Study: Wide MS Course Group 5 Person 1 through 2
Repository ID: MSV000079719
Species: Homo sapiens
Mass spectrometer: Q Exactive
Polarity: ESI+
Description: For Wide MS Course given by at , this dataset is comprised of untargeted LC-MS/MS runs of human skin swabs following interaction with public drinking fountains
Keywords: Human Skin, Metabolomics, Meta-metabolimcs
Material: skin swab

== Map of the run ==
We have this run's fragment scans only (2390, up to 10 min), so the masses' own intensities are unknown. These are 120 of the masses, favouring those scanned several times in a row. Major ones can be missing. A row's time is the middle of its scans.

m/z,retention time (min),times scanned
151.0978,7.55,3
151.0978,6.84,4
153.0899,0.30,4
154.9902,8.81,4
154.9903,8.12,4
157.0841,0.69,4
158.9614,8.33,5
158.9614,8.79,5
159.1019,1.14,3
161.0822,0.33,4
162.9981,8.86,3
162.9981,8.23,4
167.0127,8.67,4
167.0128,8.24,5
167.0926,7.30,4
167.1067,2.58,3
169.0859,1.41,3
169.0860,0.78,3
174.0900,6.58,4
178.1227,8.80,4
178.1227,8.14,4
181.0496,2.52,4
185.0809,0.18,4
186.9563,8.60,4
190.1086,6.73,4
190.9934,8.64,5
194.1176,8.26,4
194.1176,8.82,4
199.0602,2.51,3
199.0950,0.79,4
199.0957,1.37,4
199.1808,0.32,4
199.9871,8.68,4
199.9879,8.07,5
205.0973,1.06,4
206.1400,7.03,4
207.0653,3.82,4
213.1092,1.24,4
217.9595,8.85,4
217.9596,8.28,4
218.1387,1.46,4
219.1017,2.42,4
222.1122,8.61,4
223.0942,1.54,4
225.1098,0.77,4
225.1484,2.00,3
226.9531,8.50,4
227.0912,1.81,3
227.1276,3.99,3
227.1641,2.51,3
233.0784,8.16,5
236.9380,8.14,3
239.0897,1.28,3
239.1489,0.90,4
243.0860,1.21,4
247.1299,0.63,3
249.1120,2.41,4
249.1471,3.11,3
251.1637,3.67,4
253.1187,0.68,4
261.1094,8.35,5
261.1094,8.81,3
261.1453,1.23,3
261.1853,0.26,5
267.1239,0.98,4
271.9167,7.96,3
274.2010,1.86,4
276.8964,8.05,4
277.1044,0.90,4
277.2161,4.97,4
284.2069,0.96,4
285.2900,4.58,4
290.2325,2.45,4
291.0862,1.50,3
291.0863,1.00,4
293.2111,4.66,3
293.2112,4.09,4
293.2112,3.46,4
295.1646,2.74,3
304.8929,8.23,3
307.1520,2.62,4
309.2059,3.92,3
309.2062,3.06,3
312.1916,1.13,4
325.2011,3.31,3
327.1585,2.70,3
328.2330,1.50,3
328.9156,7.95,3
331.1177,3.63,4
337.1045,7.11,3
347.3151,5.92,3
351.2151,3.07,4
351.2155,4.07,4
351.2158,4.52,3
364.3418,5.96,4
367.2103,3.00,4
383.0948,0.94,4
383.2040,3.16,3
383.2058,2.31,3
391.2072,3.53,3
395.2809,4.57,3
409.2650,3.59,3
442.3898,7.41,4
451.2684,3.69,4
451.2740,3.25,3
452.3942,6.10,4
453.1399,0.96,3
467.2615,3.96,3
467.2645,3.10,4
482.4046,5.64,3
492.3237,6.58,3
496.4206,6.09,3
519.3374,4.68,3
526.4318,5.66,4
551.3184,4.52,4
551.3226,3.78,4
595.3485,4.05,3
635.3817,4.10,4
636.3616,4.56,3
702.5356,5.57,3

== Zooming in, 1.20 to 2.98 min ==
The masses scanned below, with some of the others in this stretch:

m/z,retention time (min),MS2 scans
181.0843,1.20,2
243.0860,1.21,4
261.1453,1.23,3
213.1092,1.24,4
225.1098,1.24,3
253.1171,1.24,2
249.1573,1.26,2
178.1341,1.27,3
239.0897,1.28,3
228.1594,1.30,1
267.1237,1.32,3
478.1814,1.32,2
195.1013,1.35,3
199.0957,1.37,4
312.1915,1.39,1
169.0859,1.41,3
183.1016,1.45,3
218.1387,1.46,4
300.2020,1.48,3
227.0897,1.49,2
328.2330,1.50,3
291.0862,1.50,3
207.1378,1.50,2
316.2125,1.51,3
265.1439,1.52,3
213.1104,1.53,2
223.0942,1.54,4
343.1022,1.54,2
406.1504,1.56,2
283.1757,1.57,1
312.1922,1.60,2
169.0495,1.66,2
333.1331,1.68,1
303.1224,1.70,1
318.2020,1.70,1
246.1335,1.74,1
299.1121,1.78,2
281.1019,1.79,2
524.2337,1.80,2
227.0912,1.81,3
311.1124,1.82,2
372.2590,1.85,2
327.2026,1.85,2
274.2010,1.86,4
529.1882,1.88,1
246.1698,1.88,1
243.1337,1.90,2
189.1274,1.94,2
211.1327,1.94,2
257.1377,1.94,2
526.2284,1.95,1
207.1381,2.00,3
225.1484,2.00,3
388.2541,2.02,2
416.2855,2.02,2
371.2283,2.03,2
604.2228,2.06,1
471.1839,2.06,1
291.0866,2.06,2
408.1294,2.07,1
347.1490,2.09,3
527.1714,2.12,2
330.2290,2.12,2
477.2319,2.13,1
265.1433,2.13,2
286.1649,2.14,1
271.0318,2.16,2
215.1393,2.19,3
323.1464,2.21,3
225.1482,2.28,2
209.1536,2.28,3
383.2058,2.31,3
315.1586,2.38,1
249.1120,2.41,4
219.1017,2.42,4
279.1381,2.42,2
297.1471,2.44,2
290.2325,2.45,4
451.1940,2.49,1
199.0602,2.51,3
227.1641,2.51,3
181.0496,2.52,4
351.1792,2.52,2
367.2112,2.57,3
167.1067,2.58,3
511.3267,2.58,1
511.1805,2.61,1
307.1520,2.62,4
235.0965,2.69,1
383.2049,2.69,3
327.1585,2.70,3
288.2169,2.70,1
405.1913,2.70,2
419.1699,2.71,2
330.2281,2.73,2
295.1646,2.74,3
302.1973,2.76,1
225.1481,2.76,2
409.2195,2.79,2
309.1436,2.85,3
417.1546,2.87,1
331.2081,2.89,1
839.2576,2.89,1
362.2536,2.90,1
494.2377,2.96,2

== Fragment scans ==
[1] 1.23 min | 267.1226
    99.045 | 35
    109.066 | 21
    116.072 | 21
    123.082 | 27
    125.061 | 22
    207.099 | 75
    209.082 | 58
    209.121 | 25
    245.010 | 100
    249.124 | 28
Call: By mass alone: 99.045 C5H7O2+. No confident formula. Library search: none.

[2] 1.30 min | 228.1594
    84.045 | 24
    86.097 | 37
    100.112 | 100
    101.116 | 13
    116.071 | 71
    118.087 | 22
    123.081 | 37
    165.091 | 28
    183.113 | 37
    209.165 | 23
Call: Ion C12H22NO3+, likely [M+H]+ of C12H21NO3; structure open.
Annotated peaks: 84.045 C4H6NO+; 86.097 C5H12N+; 100.112 C6H14N+; 116.071 C5H10NO2+; 118.087 C5H12NO2+; 165.091 C10H13O2+

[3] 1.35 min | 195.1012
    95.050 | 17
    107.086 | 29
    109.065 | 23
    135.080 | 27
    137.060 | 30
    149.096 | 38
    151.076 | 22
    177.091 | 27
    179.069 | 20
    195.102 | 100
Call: Ion formula C11H15O3+; adduct and structure open.
Annotated peaks: 95.050 C6H7O+; 107.086 C8H11+ (loss of C3H4O3); 109.065 C7H9O+ (loss of C4H6O2); 135.080 C9H11O+ (loss of C2H4O2); 137.060 C8H9O2+ (loss of C3H6O); 149.096 C10H13O+ (loss of CH2O2); 151.076 C9H11O2+ (loss of C2H4O); 177.091 C11H13O2+ (loss of H2O); 195.102 C11H15O3+ precursor

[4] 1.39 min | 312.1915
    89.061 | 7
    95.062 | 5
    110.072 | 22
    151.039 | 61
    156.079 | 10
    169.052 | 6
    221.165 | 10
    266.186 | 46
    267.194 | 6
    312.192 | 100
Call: Ion C15H26N3O4+, likely [M+H]+ of C15H25N3O4; structure open. Likely class: Carboxylic acids and derivatives.
Annotated peaks: 110.072 C5H8N3+; 151.039 C8H7O3+; 221.165 C13H21N2O+ (loss of C2H5NO3); 266.186 C14H24N3O2+ (loss of CH2O2); 267.194 C14H25N3O2+•; 312.192 C15H26N3O4+ precursor
Chance of each structure for C15H25N3O4 [M+H]+: CCCCCC1OC(O)CC1n1cnc(CC(N)C(=O)O)c1 (9%); O=C(CCCCCCCCO)NC(Cc1cnc[nH]1)C(=O)O (in silico) (6%); something else (85%)

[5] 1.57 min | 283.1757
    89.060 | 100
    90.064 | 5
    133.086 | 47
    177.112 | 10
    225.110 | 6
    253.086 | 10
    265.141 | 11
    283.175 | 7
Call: Likely Hexaethylene glycol, OCCOCCOCCOCCOCCOCCO (C12H26O7, [M+H]+). Likely class: Organooxygen compounds.
Annotated peaks: 89.060 C4H9O2+; 133.086 C6H13O3+; 177.112 C8H17O4+; 283.175 C12H27O7+ precursor
Chance of each structure for C12H26O7 [M+H]+: Hexaethylene glycol, OCCOCCOCCOCCOCCOCCO (77%); something else (23%)

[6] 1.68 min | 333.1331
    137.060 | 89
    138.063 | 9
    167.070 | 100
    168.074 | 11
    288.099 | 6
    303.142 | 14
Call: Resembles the [M+H]+ spectrum of Epiafzelechin Trimethyl Ether (COc1ccc(C2Oc3cc(OC)cc(OC)c3CC2O)cc1, m/z 317.1384); the precursor differs by +O. Likely C18H20O6, observed as [M+H]+. The link is tentative.
Annotated peaks: 137.060 C8H9O2+; 167.070 C9H11O3+

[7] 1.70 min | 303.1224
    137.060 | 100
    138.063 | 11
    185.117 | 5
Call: Ion C17H19O5+, likely [M+H]+ of C17H18O5; structure open.
Annotated peaks: 137.060 C8H9O2+

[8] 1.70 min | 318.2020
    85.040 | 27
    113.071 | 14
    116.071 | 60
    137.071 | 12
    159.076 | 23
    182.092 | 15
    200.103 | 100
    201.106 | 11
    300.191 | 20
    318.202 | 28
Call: Tentative composition C14H28N3O5+.
Annotated peaks: 85.040 C3H5N2O+; 113.071 C5H9N2O+; 116.071 C5H10NO2+; 137.071 C7H9N2O+; 159.076 C6H11N2O3+; 200.103 C8H14N3O3+; 300.191 C14H26N3O4+ (loss of H2O); 318.202 C14H28N3O5+ precursor

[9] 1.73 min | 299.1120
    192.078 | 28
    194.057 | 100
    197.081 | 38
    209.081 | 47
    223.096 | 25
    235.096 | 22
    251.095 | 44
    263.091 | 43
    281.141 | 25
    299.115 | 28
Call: Ion formula C14H19O7+; adduct and structure open.
Annotated peaks: 192.078 C11H12O3+•; 194.057 C10H10O4+•; 197.081 C10H13O4+; 209.081 C11H13O4+ (loss of C3H6O3); 223.096 C12H15O4+ (loss of C2H4O3); 235.096 C13H15O4+ (loss of CH2O2 + H2O); 263.091 C14H15O5+ (loss of 2 H2O); 299.115 C14H19O7+ precursor

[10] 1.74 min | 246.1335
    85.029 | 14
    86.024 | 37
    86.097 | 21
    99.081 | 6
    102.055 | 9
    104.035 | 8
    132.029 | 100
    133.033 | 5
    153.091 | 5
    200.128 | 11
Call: Ion C11H20NO5+, likely [M+H]+ of C11H19NO5; structure open.
Annotated peaks: 85.029 C4H5O2+; 86.024 C3H4NO2+; 86.097 C5H12N+; 99.081 C6H11O+; 102.055 C4H8NO2+; 104.035 C3H6NO3+; 132.029 C4H6NO4+; 153.091 C9H13O2+ (loss of C2H7NO3); 200.128 C10H18NO3+ (loss of CH2O2)
Chance of each structure for C11H19NO5 [M+H]+: CCCCCC(=O)CC(NCC(=O)O)C(=O)O (in silico) (20%); something else (80%)

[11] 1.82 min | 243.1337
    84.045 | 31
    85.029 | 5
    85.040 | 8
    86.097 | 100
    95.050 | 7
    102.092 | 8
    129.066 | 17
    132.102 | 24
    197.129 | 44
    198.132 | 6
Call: Ion formula C11H19N2O4+; adduct and structure open. Likely class: Carboxylic acids and derivatives.
Annotated peaks: 84.045 C4H6NO+; 85.029 C4H5O2+; 85.040 C3H5N2O+; 86.097 C5H12N+; 95.050 C6H7O+; 102.092 C5H12NO+; 129.066 C5H9N2O2+; 132.102 C6H14NO2+; 197.129 C10H17N2O2+ (loss of CH2O2)

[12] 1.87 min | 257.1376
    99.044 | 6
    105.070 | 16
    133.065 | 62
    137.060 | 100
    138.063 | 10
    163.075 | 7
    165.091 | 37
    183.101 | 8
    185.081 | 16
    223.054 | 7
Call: Ion C13H21O5+, likely [M+H]+ of C13H20O5; structure open.
Annotated peaks: 99.044 C5H7O2+; 105.070 C8H9+; 133.065 C9H9O+; 137.060 C8H9O2+; 163.075 C10H11O2+; 165.091 C10H13O2+ (loss of C3H8O3); 183.101 C10H15O3+ (loss of C3H6O2); 185.081 C9H13O4+ (loss of C4H8O)
Chance of each structure for C13H20O5 [M+H]+: 2-[4-(3-Hydroxypropyl)-2-methoxyphenoxy]-1,3-propanediol, COc1cc(CCCO)ccc1OC(CO)CO (18%); something else (82%)

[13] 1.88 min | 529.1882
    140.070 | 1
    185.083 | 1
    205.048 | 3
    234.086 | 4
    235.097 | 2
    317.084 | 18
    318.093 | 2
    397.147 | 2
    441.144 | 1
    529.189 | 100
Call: Ion C22H34NaO13+, likely [M+Na]+ of C22H34O13; structure open.
Annotated peaks: 205.048 C9H10NaO4+; 234.086 C11H15NaO4+•; 235.097 C13H15O4+; 317.084 C11H18NaO9+; 397.147 C17H26NaO9+; 529.189 C22H34NaO13+ precursor

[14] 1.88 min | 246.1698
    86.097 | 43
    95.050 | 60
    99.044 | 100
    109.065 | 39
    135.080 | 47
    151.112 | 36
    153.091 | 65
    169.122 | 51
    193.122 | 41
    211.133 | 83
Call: Ion formula C12H24NO4+; adduct and structure open.
Annotated peaks: 95.050 C6H7O+; 99.044 C5H7O2+; 109.065 C7H9O+; 135.080 C9H11O+; 151.112 C10H15O+; 153.091 C9H13O2+; 169.122 C10H17O2+ (loss of C2H7NO2); 193.122 C12H17O2+ (loss of 2 H2O + NH3); 211.133 C12H19O3+ (loss of H2O + NH3)

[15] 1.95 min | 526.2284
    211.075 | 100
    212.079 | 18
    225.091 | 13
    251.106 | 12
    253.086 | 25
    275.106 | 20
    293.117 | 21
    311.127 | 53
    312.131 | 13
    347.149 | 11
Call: Ion C25H36NO11+, likely [M+NH4]+ of C25H32O11; structure open.
Annotated peaks: 211.075 C14H11O2+; 225.091 C15H13O2+; 251.106 C17H15O2+; 253.086 C16H13O3+; 275.106 C19H15O2+; 347.149 C19H23O6+

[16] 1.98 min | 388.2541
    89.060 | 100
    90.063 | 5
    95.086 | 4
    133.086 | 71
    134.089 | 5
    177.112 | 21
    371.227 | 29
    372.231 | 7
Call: Likely Octaethylene glycol, OCCOCCOCCOCCOCCOCCOCCOCCO (C16H34O9, [M+NH4]+). Likely class: Organooxygen compounds.
Annotated peaks: 89.060 C4H9O2+; 95.086 C7H11+; 133.086 C6H13O3+; 177.112 C8H17O4+; 371.227 C16H35O9+ (loss of NH3)
Chance of each structure for C16H34O9 [M+NH4]+: Octaethylene glycol, OCCOCCOCCOCCOCCOCCOCCOCCO (90%); something else (10%)

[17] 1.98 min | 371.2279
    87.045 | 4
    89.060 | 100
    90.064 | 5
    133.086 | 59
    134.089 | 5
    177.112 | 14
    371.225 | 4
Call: Elutes with scan 16, and the two masses fit one molecule, C16H34O9, as [M+NH4]+ there and [M+H]+ here. That would make the ion C16H35O9+.
Annotated peaks: 87.045 C4H7O2+; 89.060 C4H9O2+; 133.086 C6H13O3+; 177.112 C8H17O4+; 371.225 C16H35O9+ precursor

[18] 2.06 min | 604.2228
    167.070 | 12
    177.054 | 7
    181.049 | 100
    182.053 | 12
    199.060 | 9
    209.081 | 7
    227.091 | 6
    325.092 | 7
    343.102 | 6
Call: Ion C26H38NO15+, likely [M+NH4]+ of C26H34O15; structure open. Likely class: Tannins.
Annotated peaks: 167.070 C9H11O3+; 177.054 C10H9O3+; 181.049 C9H9O4+; 199.060 C9H11O5+; 209.081 C11H13O4+; 227.091 C11H15O5+; 325.092 C15H17O8+; 343.102 C15H19O9+
Chance of each structure for C26H34O15 [M+NH4]+: COc1cc(C(=O)OCC2OC(OC(CO)C(O)c3cc(OC)c(O)c(OC)c3)C(O)C(O)C2O)cc(OC)c1O (45%); COc1cc(C(=O)OCC2OC(Oc3c(OC)cc(C(O)C(O)CO)cc3OC)C(O)C(O)C2O)cc(OC)c1O (in silico) (10%); something else (45%)

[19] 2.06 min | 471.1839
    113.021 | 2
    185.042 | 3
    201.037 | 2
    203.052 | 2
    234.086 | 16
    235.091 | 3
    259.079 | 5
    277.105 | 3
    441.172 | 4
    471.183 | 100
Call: Ion C20H32NaO11+, likely [M+Na]+ of C20H32O11; structure open. Likely class: Benzene and substituted derivatives.
Annotated peaks: 113.021 C3H6NaO3+; 185.042 C6H10NaO5+; 201.037 C6H10NaO6+; 203.052 C6H12NaO6+; 234.086 C11H15NaO4+•; 259.079 C9H16NaO7+; 277.105 C13H18NaO5+; 441.172 C19H30NaO10+ (loss of CH2O); 471.183 C20H32NaO11+ precursor
Chance of each structure for C20H32O11 [M+Na]+: COc1cc(CCCO)cc(OC)c1OC(CO)COC1OC(CO)C(O)C(O)C1O (in silico) (19%); COc1cc(OC(CO)COC2OC(CO)C(O)C(O)C2O)c(OC)cc1CCCO (13%); something else (68%)

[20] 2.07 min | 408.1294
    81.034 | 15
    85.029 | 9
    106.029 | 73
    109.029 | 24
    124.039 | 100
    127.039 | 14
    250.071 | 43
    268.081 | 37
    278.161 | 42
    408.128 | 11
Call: Ion C19H22NO9+, likely [M+H]+ of C19H21NO9; structure open.
Annotated peaks: 81.034 C5H5O+; 85.029 C4H5O2+; 106.029 C6H4NO+; 109.029 C6H5O2+; 124.039 C6H6NO2+; 127.039 C6H7O3+; 250.071 C12H12NO5+; 268.081 C12H14NO6+; 408.128 C19H22NO9+ precursor
Chance of each structure for C19H21NO9 [M+H]+: COc1cc(O)ccc1OC1OC(COC(=O)c2cccnc2)C(O)C(O)C1O (in silico) (7%); COc1cc(OC2OC(COC(=O)c3cccnc3)C(O)C(O)C2O)ccc1O (in silico) (3%); something else (90%)

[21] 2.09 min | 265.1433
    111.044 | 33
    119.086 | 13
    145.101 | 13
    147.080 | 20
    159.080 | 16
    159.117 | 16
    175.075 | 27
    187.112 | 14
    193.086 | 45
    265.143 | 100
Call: Ion formula C15H21O4+; adduct and structure open.
Annotated peaks: 111.044 C6H7O2+; 119.086 C9H11+; 145.101 C11H13+; 147.080 C10H11O+; 159.080 C11H11O+; 159.117 C12H15+; 175.075 C11H11O2+ (loss of C4H10O2); 187.112 C13H15O+ (loss of C2H6O3); 193.086 C11H13O3+ (loss of C4H8O); 265.143 C15H21O4+ precursor

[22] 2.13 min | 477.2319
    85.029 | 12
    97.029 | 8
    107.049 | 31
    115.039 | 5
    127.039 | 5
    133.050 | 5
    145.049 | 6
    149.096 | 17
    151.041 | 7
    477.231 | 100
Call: By mass alone: 149.096 C10H13O+, 127.039 C6H7O3+, 115.039 C5H7O3+, 107.049 C7H7O+, 97.029 C5H5O2+, 85.029 C4H5O2+. No confident formula. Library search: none.

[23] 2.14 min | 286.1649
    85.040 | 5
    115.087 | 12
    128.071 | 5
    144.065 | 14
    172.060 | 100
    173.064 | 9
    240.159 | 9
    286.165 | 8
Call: Ion C14H24NO5+, likely [M+H]+ of C14H23NO5; structure open. Likely class: Carboxylic acids and derivatives.
Annotated peaks: 128.071 C6H10NO2+; 144.065 C6H10NO3+; 172.060 C7H10NO4+; 240.159 C13H22NO3+ (loss of CH2O2); 286.165 C14H24NO5+ precursor

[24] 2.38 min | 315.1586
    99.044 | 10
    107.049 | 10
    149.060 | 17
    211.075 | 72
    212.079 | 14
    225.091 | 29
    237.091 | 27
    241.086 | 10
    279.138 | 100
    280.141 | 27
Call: Ion formula C19H23O4+; adduct and structure open.
Annotated peaks: 99.044 C5H7O2+; 107.049 C7H7O+; 149.060 C9H9O2+; 211.075 C14H11O2+; 225.091 C15H13O2+ (loss of C4H10O2); 237.091 C16H13O2+; 241.086 C15H13O3+ (loss of C4H10O); 279.138 C19H19O2+ (loss of 2 H2O)

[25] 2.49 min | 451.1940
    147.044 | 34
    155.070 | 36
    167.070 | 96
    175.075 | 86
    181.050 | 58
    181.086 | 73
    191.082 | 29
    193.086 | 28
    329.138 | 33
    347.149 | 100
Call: Ion C23H31O9+, likely [M+H]+ of C23H30O9; structure open.
Annotated peaks: 147.044 C9H7O2+; 155.070 C8H11O3+; 167.070 C9H11O3+; 175.075 C11H11O2+; 181.050 C9H9O4+; 181.086 C10H13O3+; 193.086 C11H13O3+; 329.138 C19H21O5+; 347.149 C19H23O6+

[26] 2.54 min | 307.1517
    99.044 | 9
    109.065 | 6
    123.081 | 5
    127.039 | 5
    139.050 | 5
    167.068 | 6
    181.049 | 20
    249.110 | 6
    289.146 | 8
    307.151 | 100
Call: Ion C15H24NaO5+, likely [M+Na]+ of C15H24O5; structure open.
Annotated peaks: 99.044 C5H7O2+; 109.065 C7H9O+; 127.039 C6H7O3+; 167.068 C7H12NaO3+; 181.049 C9H9O4+; 249.110 C12H18NaO4+ (loss of C3H6O); 307.151 C15H24NaO5+ precursor

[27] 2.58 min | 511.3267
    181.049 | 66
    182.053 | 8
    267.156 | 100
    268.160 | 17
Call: Ion formula C26H48NaO8+; adduct and structure open.
Annotated peaks: 181.049 C9H9O4+; 267.156 C13H24NaO4+

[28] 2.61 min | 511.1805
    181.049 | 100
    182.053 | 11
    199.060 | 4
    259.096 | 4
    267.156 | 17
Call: Ion formula C24H31O12+; adduct and structure open. Likely class: Tannins.
Annotated peaks: 181.049 C9H9O4+; 199.060 C9H11O5+; 259.096 C15H15O4+

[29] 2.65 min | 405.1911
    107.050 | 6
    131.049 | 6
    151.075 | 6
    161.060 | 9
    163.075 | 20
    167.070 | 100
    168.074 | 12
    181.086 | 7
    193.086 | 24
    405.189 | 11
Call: Ion formula C22H29O7+; adduct and structure open.
Annotated peaks: 107.050 C7H7O+; 131.049 C9H7O+; 151.075 C9H11O2+; 161.060 C10H9O2+; 163.075 C10H11O2+; 167.070 C9H11O3+; 181.086 C10H13O3+; 193.086 C11H13O3+; 405.189 C22H29O7+ precursor

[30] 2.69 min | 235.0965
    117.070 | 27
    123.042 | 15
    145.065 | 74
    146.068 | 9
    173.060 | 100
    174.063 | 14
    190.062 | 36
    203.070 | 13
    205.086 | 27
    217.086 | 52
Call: Ion formula C13H15O4+; adduct and structure open.
Annotated peaks: 117.070 C9H9+; 145.065 C10H9O+ (loss of C3H6O3); 173.060 C11H9O2+ (loss of C2H6O2); 190.062 C11H10O3+•; 203.070 C12H11O3+ (loss of CH4O); 205.086 C12H13O3+ (loss of CH2O); 217.086 C13H13O3+ (loss of H2O)

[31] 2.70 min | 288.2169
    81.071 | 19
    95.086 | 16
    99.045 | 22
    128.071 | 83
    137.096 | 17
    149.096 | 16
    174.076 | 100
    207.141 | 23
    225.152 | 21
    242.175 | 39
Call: Ion formula C15H30NO4+; adduct and structure open.
Annotated peaks: 81.071 C6H9+; 95.086 C7H11+; 99.045 C5H7O2+; 137.096 C9H13O+; 149.096 C10H13O+; 174.076 C7H12NO4+; 242.175 C13H24NO3+ (loss of C2H6O)

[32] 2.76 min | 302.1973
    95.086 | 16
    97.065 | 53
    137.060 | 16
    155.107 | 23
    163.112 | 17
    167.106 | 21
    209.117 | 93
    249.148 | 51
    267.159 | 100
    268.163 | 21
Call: Ion C15H28NO5+, likely [M+NH4]+ of C15H24O5; structure open.
Annotated peaks: 95.086 C7H11+; 97.065 C6H9O+; 137.060 C8H9O2+; 155.107 C9H15O2+; 163.112 C11H15O+; 167.106 C10H15O2+; 209.117 C12H17O3+; 249.148 C15H21O3+ (loss of 2 H2O + NH3); 267.159 C15H23O4+ (loss of H2O + NH3)

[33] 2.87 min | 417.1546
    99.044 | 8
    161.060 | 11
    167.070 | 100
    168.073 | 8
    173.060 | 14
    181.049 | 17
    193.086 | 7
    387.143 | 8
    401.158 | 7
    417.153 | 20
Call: Ion C22H25O8+, likely [M+H]+ of C22H24O8; structure open.
Annotated peaks: 99.044 C5H7O2+; 161.060 C10H9O2+; 167.070 C9H11O3+; 173.060 C11H9O2+; 181.049 C9H9O4+; 193.086 C11H13O3+; 387.143 C21H23O7+ (loss of CH2O); 417.153 C22H25O8+ precursor
Chance of each structure: COc1cc(C2OCC3C(c4cc(OC)c5c(c4)OCO5)OCC23)cc(OC)c1O as [M+H]+ (7%); COc1cc(C2OCC3C(c4cc(OC)c(O)c(OC)c4)OCC23)cc(C=O)c1O as [M+H]+ (4%); Ciwujiatone, COc1cc(C(=O)C2COC(c3cc(OC)c(O)c(OC)c3)C2CO)cc(OC)c1O as [M+H-H2O]+ (4%); 1-Acetoxypinoresinol, COc1cc(C2OCC3(OC(C)=O)C(c4ccc(O)c(OC)c4)OCC23)ccc1O as [M+H]+ (4%); something else (81%)

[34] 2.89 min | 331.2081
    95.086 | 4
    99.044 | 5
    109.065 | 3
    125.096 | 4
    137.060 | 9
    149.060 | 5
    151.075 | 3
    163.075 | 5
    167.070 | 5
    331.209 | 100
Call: By mass alone: 109.065 C7H9O+, 99.044 C5H7O2+, 95.086 C7H11+. No confident formula. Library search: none.

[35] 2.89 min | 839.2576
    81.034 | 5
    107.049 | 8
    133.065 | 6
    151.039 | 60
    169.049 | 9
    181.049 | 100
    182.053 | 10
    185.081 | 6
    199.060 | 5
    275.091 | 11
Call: Ion formula C38H47O21+; adduct and structure open. Likely class: Tannins.
Annotated peaks: 81.034 C5H5O+; 107.049 C7H7O+; 133.065 C9H9O+; 151.039 C8H7O3+; 169.049 C8H9O4+; 181.049 C9H9O4+; 185.081 C9H13O4+; 199.060 C9H11O5+; 275.091 C15H15O5+

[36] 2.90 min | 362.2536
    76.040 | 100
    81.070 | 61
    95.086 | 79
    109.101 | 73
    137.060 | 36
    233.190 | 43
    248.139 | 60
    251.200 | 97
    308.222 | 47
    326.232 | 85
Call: Ion C18H36NO6+, likely [M+H]+ of C18H35NO6; structure open. Likely class: Carboxylic acids and derivatives.
Annotated peaks: 76.040 C2H6NO2+; 81.070 C6H9+; 95.086 C7H11+; 109.101 C8H13+; 137.060 C8H9O2+; 233.190 C16H25O+; 251.200 C16H27O2+; 308.222 C18H30NO3+ (loss of 3 H2O); 326.232 C18H32NO4+ (loss of 2 H2O)
Chance of each structure for C18H35NO6 [M+H]+: O=C(O)CNC(=O)CCCCCCCC(O)C(O)CCCCCCO (in silico) (16%); something else (84%)

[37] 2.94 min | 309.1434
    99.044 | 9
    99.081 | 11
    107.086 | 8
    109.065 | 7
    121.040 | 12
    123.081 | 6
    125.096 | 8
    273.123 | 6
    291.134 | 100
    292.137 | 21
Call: Ion C15H21N2O5+, likely [M+H]+ of C15H20N2O5; structure open.
Annotated peaks: 99.044 C5H7O2+; 99.081 C6H11O+; 107.086 C8H11+; 109.065 C7H9O+; 121.040 C6H5N2O+; 273.123 C15H17N2O3+ (loss of 2 H2O); 291.134 C15H19N2O4+ (loss of H2O)

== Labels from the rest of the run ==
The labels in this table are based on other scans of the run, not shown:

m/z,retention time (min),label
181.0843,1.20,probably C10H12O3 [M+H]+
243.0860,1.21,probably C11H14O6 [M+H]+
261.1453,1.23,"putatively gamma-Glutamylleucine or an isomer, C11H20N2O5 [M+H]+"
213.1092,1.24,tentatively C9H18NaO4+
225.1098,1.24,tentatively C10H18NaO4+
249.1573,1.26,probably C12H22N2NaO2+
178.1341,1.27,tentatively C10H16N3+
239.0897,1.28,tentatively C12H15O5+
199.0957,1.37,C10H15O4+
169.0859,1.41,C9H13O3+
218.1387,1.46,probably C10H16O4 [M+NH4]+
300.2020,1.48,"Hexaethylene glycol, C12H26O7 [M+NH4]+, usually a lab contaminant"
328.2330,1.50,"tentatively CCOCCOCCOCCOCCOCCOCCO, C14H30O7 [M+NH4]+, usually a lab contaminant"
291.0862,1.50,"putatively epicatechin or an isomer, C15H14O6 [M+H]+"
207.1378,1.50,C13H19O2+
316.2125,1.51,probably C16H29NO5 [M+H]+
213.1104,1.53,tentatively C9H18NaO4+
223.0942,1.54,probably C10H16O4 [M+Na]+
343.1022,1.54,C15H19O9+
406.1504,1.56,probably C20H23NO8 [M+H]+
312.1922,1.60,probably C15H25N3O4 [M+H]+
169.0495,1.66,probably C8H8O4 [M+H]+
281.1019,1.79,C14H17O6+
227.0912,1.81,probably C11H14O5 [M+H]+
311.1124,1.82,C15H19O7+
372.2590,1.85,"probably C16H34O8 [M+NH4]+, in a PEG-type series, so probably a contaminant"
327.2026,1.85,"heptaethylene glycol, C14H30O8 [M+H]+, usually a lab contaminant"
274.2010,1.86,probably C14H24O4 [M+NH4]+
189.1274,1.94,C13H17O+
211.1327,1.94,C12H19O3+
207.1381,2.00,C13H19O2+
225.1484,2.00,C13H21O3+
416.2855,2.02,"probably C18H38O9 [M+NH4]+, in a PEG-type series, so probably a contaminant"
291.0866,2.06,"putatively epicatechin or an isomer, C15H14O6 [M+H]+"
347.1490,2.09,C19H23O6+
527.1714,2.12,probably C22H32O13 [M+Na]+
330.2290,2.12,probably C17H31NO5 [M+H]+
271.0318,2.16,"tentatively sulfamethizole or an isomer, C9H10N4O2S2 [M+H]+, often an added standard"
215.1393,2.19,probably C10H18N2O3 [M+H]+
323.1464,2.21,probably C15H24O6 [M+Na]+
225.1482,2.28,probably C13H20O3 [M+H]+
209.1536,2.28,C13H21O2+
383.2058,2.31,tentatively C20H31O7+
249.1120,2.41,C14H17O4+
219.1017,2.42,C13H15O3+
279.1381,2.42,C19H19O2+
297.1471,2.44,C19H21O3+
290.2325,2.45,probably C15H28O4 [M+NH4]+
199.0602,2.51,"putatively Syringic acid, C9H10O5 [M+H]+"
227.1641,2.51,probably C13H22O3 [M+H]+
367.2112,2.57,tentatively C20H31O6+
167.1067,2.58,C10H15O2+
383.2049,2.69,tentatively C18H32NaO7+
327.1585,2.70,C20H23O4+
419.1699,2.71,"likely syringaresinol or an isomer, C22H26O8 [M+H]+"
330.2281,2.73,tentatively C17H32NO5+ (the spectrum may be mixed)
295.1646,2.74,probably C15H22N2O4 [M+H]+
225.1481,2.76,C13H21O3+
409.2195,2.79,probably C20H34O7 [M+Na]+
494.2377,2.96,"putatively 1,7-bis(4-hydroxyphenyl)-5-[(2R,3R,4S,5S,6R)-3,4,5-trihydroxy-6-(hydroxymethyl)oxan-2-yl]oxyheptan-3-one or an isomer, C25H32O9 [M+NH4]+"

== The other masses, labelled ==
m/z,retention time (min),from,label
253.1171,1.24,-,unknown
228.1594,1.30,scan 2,probably C12H21NO3 [M+H]+
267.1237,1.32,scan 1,unknown
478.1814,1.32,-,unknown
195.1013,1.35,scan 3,C11H15O3+
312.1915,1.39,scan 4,probably C15H25N3O4 [M+H]+
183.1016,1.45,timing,probably [M+H-H2O]+ of the molecule that gives 218.1387 (C10H16O4)
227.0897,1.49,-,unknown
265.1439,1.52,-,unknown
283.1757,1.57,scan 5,"likely Hexaethylene glycol, C12H26O7 [M+H]+, usually a lab contaminant"
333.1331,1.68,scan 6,probably C18H20O6 [M+H]+
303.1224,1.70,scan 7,probably C17H18O5 [M+H]+
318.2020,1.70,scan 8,tentatively C14H28N3O5+
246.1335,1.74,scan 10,probably C11H19NO5 [M+H]+
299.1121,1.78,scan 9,C14H19O7+
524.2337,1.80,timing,probably [M+NH4]+ of the molecule that gives 529.1882 (C22H34O13)
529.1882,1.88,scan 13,probably C22H34O13 [M+Na]+
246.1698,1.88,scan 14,C12H24NO4+
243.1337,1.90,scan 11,C11H19N2O4+
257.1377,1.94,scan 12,probably C13H20O5 [M+H]+
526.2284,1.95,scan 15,probably C25H32O11 [M+NH4]+
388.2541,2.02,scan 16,"likely Octaethylene glycol, C16H34O9 [M+NH4]+, usually a lab contaminant"
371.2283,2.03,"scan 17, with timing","probably [M+H]+ of the molecule that gives 388.2541 (likely Octaethylene glycol), usually a lab contaminant"
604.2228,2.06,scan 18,probably C26H34O15 [M+NH4]+
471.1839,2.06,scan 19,probably C20H32O11 [M+Na]+
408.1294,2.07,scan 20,probably C19H21NO9 [M+H]+
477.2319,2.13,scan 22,unknown
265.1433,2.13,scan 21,C15H21O4+
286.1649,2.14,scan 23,probably C14H23NO5 [M+H]+
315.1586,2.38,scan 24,C19H23O4+
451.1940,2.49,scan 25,probably C23H30O9 [M+H]+
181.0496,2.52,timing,probably [M+H-H2O]+ of the molecule that gives 199.0602 (putatively Syringic acid)
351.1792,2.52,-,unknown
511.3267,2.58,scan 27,C26H48NaO8+
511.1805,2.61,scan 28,C24H31O12+
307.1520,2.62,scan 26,probably C15H24O5 [M+Na]+
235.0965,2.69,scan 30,C13H15O4+
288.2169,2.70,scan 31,C15H30NO4+
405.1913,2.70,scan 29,C22H29O7+
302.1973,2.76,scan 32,probably C15H24O5 [M+NH4]+
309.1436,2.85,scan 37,probably C15H20N2O5 [M+H]+
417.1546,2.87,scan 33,probably C22H24O8 [M+H]+
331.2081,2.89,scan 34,unknown
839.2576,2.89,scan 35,C38H47O21+
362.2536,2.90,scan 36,probably C18H35NO6 [M+H]+

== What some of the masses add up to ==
- At 1.46 min, 2 masses probably come from one molecule, C10H16O4: 218.1387 [M+NH4]+ and 183.1016 [M+H-H2O]+.
- At 1.88 min, 2 masses probably come from one molecule, C22H34O13: 529.1882 [M+Na]+ and 524.2337 [M+NH4]+.
- At 2.02 min, 2 masses probably come from one molecule, likely Octaethylene glycol (C16H34O9), usually a lab contaminant: 388.2541 [M+NH4]+ and 371.2283 [M+H]+.
- At 2.51 min, 2 masses probably come from one molecule, putatively Syringic acid (C9H10O5): 199.0602 [M+H]+ and 181.0496 [M+H-H2O]+.